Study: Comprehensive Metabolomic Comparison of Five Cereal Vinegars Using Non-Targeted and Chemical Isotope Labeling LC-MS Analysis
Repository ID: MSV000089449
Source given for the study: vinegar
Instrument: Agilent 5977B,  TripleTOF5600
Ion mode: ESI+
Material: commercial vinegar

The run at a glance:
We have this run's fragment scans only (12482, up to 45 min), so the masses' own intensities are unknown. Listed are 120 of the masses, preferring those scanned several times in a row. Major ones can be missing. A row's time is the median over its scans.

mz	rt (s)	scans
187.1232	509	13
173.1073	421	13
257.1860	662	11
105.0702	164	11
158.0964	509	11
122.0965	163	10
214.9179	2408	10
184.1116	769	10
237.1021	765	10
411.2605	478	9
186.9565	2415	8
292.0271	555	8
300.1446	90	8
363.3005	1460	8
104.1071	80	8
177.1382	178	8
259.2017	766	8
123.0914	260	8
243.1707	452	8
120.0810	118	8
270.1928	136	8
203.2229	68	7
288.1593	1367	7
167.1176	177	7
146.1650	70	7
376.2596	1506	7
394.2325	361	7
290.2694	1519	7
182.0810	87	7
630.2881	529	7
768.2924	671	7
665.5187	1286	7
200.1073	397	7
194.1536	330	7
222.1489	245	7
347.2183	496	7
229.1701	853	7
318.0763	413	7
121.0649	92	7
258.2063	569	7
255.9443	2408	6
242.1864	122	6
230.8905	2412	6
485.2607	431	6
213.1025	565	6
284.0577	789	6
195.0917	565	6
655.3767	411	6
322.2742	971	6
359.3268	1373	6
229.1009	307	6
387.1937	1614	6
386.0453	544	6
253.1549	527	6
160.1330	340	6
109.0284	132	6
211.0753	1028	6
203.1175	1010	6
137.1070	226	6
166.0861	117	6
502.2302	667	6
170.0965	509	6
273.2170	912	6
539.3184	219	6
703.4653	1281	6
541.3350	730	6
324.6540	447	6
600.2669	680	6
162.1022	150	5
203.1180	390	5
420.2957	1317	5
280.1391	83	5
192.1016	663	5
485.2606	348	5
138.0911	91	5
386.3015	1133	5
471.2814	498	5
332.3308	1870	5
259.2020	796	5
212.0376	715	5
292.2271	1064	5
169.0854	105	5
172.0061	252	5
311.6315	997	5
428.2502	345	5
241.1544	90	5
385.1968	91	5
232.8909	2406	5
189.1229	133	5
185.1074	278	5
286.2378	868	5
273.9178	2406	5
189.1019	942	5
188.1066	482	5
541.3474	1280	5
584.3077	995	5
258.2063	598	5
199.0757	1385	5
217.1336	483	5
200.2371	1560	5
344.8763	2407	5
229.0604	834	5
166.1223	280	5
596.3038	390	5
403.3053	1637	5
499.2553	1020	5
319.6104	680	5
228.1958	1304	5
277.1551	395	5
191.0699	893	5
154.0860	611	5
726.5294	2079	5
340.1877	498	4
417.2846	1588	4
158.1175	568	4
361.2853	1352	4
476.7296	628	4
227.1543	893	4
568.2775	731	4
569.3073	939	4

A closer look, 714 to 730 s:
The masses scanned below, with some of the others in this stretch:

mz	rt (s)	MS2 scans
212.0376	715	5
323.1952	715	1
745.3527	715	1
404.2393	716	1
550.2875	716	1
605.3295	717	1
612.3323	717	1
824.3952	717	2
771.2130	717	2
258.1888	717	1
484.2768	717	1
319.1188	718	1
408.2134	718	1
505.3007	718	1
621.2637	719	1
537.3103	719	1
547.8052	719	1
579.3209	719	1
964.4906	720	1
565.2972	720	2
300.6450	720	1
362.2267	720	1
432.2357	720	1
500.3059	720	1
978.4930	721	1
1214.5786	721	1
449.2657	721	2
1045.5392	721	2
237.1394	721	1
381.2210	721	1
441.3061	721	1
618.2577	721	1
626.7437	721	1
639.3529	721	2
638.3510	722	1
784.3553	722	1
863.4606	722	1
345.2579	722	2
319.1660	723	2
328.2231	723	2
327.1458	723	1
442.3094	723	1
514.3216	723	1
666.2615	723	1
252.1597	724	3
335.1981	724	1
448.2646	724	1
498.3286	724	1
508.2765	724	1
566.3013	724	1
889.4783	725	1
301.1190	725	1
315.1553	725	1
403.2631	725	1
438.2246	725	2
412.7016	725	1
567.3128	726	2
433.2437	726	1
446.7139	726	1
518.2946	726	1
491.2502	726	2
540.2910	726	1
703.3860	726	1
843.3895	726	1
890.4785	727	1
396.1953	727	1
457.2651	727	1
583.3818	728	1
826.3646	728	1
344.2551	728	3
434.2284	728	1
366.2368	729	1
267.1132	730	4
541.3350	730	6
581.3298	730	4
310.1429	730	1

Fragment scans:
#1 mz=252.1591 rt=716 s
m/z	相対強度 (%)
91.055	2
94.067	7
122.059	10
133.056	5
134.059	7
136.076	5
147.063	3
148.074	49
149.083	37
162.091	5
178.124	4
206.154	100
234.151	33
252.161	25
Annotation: Likely formula C14H21NO3 ([M+H]+, ion C14H22NO3+).
Peak assignments:
  m/z 252.161 C14H22NO3+ (precursor)
  m/z 234.151 C14H20NO2+ (loss of H2O)
  m/z 206.154 C13H20NO+ (loss of CH2O2)
  m/z 162.091 C10H12NO+ (loss of C4H10O2)
  m/z 149.083 C9H11NO+•
  m/z 136.076 C8H10NO+
  m/z 122.059 C7H8NO+
  m/z 94.067 C6H8N+

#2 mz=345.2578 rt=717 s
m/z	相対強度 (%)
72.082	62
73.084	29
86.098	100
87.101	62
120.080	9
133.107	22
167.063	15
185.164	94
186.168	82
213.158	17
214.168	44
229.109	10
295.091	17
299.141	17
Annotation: The ion is C17H34N3O4+. The selected precursor is its M+1 isotope peak.

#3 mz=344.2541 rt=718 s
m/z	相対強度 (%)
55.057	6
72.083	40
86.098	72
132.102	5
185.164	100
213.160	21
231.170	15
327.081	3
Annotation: Likely formula C17H33N3O4 ([M+H]+, ion C17H34N3O4+).
Structure candidates for C17H33N3O4 [M+H]+, most likely first:
  6% Val-Ile-Ile, CCC(C)C(NC(=O)C(NC(=O)C(N)C(C)C)C(C)CC)C(=O)O
  4% Val-Ile-Leu, CCC(C)C(NC(=O)C(N)C(C)C)C(=O)NC(CC(C)C)C(=O)O
  3% Val-Leu-Ile, CCC(C)C(NC(=O)C(CC(C)C)NC(=O)C(N)C(C)C)C(=O)O
  87% none of these
Peak assignments:
  m/z 231.170 C11H23N2O3+
  m/z 213.160 C11H21N2O2+
  m/z 185.164 C10H21N2O+
  m/z 132.102 C6H14NO2+

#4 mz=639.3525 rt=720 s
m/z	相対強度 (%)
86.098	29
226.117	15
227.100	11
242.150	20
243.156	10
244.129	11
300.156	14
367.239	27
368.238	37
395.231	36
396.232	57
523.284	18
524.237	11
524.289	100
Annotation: Likely formula C29H47N7O9 ([M+H]+, ion C29H48N7O9+). Class: Polypeptides. The selected precursor is its M+1 isotope peak.

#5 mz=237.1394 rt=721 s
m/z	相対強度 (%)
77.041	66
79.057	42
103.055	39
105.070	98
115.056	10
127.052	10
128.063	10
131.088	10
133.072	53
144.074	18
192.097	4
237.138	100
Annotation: Small ions: 105.070 C8H9+, 103.055 C8H7+. Formula: undetermined. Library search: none.

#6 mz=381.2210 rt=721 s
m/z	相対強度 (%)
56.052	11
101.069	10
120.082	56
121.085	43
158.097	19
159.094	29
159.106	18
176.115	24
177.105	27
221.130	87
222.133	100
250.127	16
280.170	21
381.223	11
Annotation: Likely formula C19H29N3O5 ([M+H]+, ion C19H30N3O5+). The selected precursor is its M+1 isotope peak.

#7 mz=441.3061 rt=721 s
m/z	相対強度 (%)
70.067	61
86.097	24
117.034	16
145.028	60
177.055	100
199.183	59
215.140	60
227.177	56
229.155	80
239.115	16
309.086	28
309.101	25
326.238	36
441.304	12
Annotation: Likely formula C22H40N4O5 ([M+H]+, ion C22H41N4O5+). This scan alone may not settle the call.
Peak assignments:
  m/z 441.304 C22H41N4O5+ (precursor)
  m/z 326.238 C21H30N2O+•
  m/z 239.115 C10H15N4O3+
  m/z 229.155 C11H21N2O3+
  m/z 227.177 C12H23N2O2+
  m/z 215.140 C10H19N2O3+
  m/z 177.055 C10H9O3+
  m/z 145.028 C9H5O2+
  m/z 117.034 C8H5O+
  m/z 86.097 C5H12N+

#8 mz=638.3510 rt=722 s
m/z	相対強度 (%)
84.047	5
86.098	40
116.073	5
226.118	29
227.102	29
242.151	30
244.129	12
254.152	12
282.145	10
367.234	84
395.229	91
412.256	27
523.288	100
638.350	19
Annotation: Likely formula C29H47N7O9 ([M+H]+, ion C29H48N7O9+).
Peak assignments:
  m/z 638.350 C29H48N7O9+ (precursor)
  m/z 523.288 C24H39N6O7+
  m/z 242.151 C11H20N3O3+
  m/z 226.118 C10H16N3O3+

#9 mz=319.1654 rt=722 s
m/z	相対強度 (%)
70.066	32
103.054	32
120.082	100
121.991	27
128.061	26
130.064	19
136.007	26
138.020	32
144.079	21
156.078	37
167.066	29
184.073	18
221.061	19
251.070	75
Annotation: Small ions: 120.082 C8H10N+, 103.054 C8H7+, 70.066 C4H8N+. Formula: undetermined. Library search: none.

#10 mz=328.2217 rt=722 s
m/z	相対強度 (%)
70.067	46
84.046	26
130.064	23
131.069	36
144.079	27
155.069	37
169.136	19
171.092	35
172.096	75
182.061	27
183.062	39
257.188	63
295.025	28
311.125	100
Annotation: Tentative composition C16H30N3O4+. This scan alone may not settle the call.

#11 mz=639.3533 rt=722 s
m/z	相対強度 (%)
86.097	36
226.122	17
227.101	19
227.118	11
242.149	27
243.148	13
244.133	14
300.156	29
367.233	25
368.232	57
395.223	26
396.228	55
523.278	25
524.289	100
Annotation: Likely formula C29H47N7O9 ([M+H]+, ion C29H48N7O9+). The selected precursor is its M+1 isotope peak.

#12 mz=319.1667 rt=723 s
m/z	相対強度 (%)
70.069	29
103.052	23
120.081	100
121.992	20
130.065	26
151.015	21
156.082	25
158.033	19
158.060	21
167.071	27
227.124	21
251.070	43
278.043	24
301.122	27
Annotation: Small ions: 156.082 C11H10N+, 130.065 C9H8N+, 120.081 C8H10N+. Formula: undetermined. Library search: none.

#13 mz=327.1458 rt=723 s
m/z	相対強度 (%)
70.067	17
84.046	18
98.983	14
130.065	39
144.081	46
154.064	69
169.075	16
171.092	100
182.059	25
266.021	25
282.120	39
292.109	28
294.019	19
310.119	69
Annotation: Tentative composition C17H19N4O3+.
Structure candidates for C17H18N4O3 [M+H]+, most likely first:
  10% NC(=O)CCC1NC(=O)C2Cc3c([nH]c4ccccc34)CN2C1=O
  90% none of these
Peak assignments:
  m/z 310.119 C17H16N3O3+ (loss of NH3)
  m/z 292.109 C17H14N3O2+ (loss of H2O + NH3)
  m/z 182.059 C10H6N4+•
  m/z 171.092 C11H11N2+
  m/z 169.075 C11H9N2+
  m/z 154.064 C8H10O3+•
  m/z 144.081 C10H10N+
  m/z 130.065 C9H8N+
  m/z 84.046 C4H6NO+

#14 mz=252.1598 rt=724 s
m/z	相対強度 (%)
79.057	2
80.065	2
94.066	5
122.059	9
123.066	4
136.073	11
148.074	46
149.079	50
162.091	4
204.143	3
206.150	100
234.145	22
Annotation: The ion is C14H22NO3+. This scan alone may not settle the call. Much of the strong signal is not assigned to this ion.

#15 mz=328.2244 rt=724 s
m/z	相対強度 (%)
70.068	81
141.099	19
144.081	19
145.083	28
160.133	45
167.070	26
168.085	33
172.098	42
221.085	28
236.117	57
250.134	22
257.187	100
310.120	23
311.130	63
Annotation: Tentative composition C16H30N3O4+. This scan alone may not settle the call.

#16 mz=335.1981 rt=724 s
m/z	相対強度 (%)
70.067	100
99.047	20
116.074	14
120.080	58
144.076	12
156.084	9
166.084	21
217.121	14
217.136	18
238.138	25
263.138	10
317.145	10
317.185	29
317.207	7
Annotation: Tentative composition C19H23N6+. The call may need more than this one scan. Much of the strong signal is not assigned to this ion.

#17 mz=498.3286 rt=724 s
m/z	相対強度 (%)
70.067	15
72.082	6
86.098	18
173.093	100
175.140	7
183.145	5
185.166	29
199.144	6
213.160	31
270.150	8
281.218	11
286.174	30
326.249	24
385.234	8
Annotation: Likely formula C24H43N5O6 ([M+H]+, ion C24H44N5O6+).
Peak assignments:
  m/z 385.234 C19H33N2O6+
  m/z 326.249 C22H32NO+
  m/z 286.174 C8H24N5O6+
  m/z 281.218 C11H29N4O4+
  m/z 270.150 C17H20NO2+
  m/z 213.160 C11H21N2O2+
  m/z 199.144 C10H19N2O2+
  m/z 185.166 C10H21N2O+
  m/z 173.093 C7H13N2O3+
  m/z 86.098 C5H12N+

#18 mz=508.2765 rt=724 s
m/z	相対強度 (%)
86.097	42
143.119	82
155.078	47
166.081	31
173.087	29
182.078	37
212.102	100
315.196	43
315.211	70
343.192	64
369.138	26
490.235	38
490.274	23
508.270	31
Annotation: Tentative composition C24H38N5O7+. Another ion of the same compound would help confirm this.
Peak assignments:
  m/z 315.196 C20H27O3+
  m/z 182.078 C4H12N3O5+
  m/z 143.119 C7H15N2O+
  m/z 86.097 C5H12N+

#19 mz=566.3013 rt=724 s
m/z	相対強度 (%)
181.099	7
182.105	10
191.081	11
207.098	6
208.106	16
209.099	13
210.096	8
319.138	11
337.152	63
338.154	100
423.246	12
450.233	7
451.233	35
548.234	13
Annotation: Tentative composition C26H41N6O8+. The selected precursor is its M+1 isotope peak.

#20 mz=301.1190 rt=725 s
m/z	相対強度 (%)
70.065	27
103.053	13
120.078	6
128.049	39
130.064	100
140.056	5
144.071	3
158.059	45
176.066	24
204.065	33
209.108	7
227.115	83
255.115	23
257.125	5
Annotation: Mass differences fit CH2O2 to 255.115. Formula candidates: C16H17N2O4+, score 0.87. Top candidate: [M+H]+ of C16H16N2O4. If C16H17N2O4+: fragments: 255.115 C15H15N2O2+, 209.108 C14H13N2+, 204.065 C11H10NO3+, 128.049 C9H6N+, 70.065 C4H8N+. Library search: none.

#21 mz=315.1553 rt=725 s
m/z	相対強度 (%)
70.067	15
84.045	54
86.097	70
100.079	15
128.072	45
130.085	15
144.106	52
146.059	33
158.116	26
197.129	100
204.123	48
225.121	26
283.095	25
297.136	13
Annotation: Small ions: 86.097 C5H12N+, 84.045 C4H6NO+. Formula candidates: C14H23N2O6+, score 0.15. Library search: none.

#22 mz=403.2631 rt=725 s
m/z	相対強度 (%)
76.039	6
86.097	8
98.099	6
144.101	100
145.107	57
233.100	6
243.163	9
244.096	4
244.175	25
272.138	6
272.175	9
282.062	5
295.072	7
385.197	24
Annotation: Small ions: 86.097 C5H12N+, 76.039 C2H6NO2+. Formula: undetermined. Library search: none.

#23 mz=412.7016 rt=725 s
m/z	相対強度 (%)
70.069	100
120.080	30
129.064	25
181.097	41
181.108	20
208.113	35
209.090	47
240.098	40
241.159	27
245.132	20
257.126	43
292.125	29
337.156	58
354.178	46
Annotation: Formula: undetermined. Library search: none.

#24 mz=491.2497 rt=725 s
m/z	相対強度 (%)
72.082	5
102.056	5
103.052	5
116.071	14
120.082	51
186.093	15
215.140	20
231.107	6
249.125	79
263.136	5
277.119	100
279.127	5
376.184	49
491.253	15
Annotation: Likely formula C24H34N4O7 ([M+H]+, ion C24H35N4O7+).
Peak assignments:
  m/z 491.253 C24H35N4O7+ (precursor)
  m/z 277.119 C14H17N2O4+
  m/z 263.136 C9H19N4O5+
  m/z 249.125 C13H17N2O3+
  m/z 215.140 C10H19N2O3+
  m/z 186.093 C12H12NO+
  m/z 120.082 C8H10N+
  m/z 116.071 C5H10NO2+
  m/z 103.052 C3H7N2O2+
  m/z 102.056 C4H8NO2+
  m/z 72.082 C4H10N+

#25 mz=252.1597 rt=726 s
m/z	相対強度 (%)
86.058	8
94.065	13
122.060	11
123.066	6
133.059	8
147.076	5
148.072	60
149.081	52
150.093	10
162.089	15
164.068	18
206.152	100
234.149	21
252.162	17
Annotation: The ion is C14H22NO3+. This scan alone may not settle the call.

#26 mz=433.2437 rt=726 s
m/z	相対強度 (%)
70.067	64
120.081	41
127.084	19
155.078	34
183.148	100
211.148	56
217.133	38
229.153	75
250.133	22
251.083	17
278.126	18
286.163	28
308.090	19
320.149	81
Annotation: Small ions: 120.081 C8H10N+. Formula: undetermined. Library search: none.

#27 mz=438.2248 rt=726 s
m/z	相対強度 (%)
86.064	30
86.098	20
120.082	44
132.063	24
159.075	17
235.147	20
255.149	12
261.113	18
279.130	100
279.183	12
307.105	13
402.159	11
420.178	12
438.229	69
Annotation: Mass differences fit C8H13NO5 to 235.147. Small ions: 120.082 C8H10N+. Formula: undetermined. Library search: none.

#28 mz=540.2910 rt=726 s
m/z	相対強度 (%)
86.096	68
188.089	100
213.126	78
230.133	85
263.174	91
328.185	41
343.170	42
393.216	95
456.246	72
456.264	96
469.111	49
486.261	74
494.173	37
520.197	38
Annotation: Mass differences fit 3 H2O to 486.261. Small ions: 86.096 C5H12N+. Formula: undetermined. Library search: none.

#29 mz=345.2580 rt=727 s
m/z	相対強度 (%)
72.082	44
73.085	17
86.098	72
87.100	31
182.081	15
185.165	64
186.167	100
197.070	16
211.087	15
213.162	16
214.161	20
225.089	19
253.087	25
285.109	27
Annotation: Small ions: 86.098 C5H12N+, 72.082 C4H10N+. Formula: undetermined. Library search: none.

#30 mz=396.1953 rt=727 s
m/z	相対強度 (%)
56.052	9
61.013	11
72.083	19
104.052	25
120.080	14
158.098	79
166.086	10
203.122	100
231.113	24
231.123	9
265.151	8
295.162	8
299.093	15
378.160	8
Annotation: Likely Met-Val-Phe, CSCCC(N)C(=O)NC(C(=O)NC(Cc1ccccc1)C(=O)O)C(C)C or a close isomer (C19H29N3O4S, [M+H]+).
Peak assignments:
  m/z 299.093 C12H17N3O4S+•
  m/z 231.113 C13H15N2O2+
  m/z 203.122 C9H19N2OS+
  m/z 166.086 C9H12NO2+
  m/z 120.080 C8H10N+

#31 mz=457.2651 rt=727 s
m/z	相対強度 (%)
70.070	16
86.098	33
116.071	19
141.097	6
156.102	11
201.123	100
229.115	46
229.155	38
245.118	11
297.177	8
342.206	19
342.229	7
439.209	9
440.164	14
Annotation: Likely formula C21H36N4O7 ([M+H]+, ion C21H37N4O7+).
Peak assignments:
  m/z 342.229 C18H32NO5+
  m/z 297.177 C10H25N4O6+
  m/z 245.118 C15H17O3+
  m/z 229.155 C11H21N2O3+
  m/z 229.115 C5H17N4O6+
  m/z 201.123 C9H17N2O3+
  m/z 156.102 C8H14NO2+
  m/z 116.071 C5H10NO2+

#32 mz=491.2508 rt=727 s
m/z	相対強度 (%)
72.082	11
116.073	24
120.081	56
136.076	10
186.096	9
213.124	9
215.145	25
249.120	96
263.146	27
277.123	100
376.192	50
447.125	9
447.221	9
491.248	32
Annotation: Likely formula C24H34N4O7 ([M+H]+, ion C24H35N4O7+). Class: Carboxylic acids and derivatives.
Peak assignments:
  m/z 491.248 C24H35N4O7+ (precursor)
  m/z 249.120 C8H17N4O5+
  m/z 215.145 C15H19O+
  m/z 213.124 C10H17N2O3+
  m/z 136.076 C8H10NO+
  m/z 120.081 C8H10N+
  m/z 72.082 C4H10N+

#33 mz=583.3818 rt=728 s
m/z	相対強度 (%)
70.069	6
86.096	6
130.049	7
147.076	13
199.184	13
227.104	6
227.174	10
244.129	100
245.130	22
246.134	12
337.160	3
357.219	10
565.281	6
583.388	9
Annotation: Likely formula C28H50N6O7 ([M+H]+, ion C28H51N6O7+).
Structure candidates for C28H50N6O7 [M+H]+, most likely first:
  4% CCC(C)C(N)C(=O)NC(C(=O)NC(C(=O)N1CCCC1C(=O)NC(CCC(N)=O)C(=O)O)C(C)CC)C(C)CC (in silico)
  3% CCC(C)C(NC(=O)C(N)CC(C)C)C(=O)NC(C(=O)N1CCCC1C(=O)NC(CCC(N)=O)C(=O)O)C(C)CC (in silico)
  3% CC(C)CC(N)C(=O)NC(CC(C)C)C(=O)NC(CC(C)C)C(=O)N1CCCC1C(=O)NC(CCC(N)=O)C(=O)O
  90% none of these
Peak assignments:
  m/z 583.388 C28H51N6O7+ (precursor)
  m/z 245.130 C14H17N2O2+
  m/z 244.129 C10H18N3O4+
  m/z 86.096 C5H12N+

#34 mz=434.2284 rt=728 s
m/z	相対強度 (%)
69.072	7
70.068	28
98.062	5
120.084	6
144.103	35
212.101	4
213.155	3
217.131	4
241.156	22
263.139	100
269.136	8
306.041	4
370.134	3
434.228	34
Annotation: Likely formula C22H31N3O6 ([M+H]+, ion C22H32N3O6+).
Peak assignments:
  m/z 434.228 C22H32N3O6+ (precursor)
  m/z 263.139 C14H19N2O3+
  m/z 241.156 C12H21N2O3+
  m/z 144.103 C7H14NO2+

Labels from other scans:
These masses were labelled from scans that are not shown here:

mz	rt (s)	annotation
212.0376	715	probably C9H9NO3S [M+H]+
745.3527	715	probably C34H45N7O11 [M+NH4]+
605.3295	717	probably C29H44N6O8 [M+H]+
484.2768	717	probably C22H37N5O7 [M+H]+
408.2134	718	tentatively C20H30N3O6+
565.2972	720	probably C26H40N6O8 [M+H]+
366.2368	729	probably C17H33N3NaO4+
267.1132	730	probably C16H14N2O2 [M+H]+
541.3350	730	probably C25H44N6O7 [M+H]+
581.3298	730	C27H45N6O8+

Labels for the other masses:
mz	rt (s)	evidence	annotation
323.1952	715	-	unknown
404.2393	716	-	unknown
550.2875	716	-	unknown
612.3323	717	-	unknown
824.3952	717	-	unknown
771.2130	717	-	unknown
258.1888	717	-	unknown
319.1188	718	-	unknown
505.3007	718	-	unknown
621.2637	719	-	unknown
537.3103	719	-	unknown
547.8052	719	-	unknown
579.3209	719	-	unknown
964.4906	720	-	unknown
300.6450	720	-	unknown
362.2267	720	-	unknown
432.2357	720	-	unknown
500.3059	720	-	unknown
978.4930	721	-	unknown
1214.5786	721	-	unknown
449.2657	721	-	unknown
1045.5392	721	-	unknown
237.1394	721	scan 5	unknown
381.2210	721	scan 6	perhaps an isotope peak of C19H30N3O5+
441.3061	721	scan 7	probably C22H40N4O5 [M+H]+
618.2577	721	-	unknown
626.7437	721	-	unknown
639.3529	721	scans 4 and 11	perhaps an isotope peak of C29H48N7O9+
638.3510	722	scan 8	probably C29H47N7O9 [M+H]+
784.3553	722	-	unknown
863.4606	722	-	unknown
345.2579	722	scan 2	perhaps an isotope peak of C17H34N3O4+
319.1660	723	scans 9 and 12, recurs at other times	unknown (perhaps background, or a peak's tail)
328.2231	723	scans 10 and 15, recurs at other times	tentatively C16H30N3O4+ (perhaps background, or a peak's tail)
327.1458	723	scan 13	tentatively C17H19N4O3+
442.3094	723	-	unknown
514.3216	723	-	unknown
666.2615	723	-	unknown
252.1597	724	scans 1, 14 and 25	probably C14H21NO3 [M+H]+
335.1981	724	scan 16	tentatively C19H23N6+ (the spectrum may be mixed)
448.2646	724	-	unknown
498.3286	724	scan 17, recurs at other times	probably C24H43N5O6 [M+H]+ (perhaps background, or a peak's tail)
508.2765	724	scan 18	tentatively C24H38N5O7+
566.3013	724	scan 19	perhaps an isotope peak of C26H41N6O8+
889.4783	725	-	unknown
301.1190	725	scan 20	unknown
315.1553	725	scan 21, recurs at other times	unknown (perhaps background, or a peak's tail)
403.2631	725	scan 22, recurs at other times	unknown (perhaps background, or a peak's tail)
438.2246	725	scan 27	unknown
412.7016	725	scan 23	unknown
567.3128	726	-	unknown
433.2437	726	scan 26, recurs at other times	unknown (perhaps background, or a peak's tail)
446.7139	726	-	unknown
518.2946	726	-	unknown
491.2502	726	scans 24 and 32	probably C24H34N4O7 [M+H]+
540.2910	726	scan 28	unknown
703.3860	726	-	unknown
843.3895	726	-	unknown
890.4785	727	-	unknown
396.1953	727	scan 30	likely Met-Val-Phe or an isomer, C19H29N3O4S [M+H]+
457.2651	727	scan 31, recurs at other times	probably C21H36N4O7 [M+H]+ (perhaps background, or a peak's tail)
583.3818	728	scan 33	probably C28H50N6O7 [M+H]+
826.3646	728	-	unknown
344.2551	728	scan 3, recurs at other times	probably C17H33N3O4 [M+H]+ (perhaps background, or a peak's tail)
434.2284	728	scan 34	probably C22H31N3O6 [M+H]+
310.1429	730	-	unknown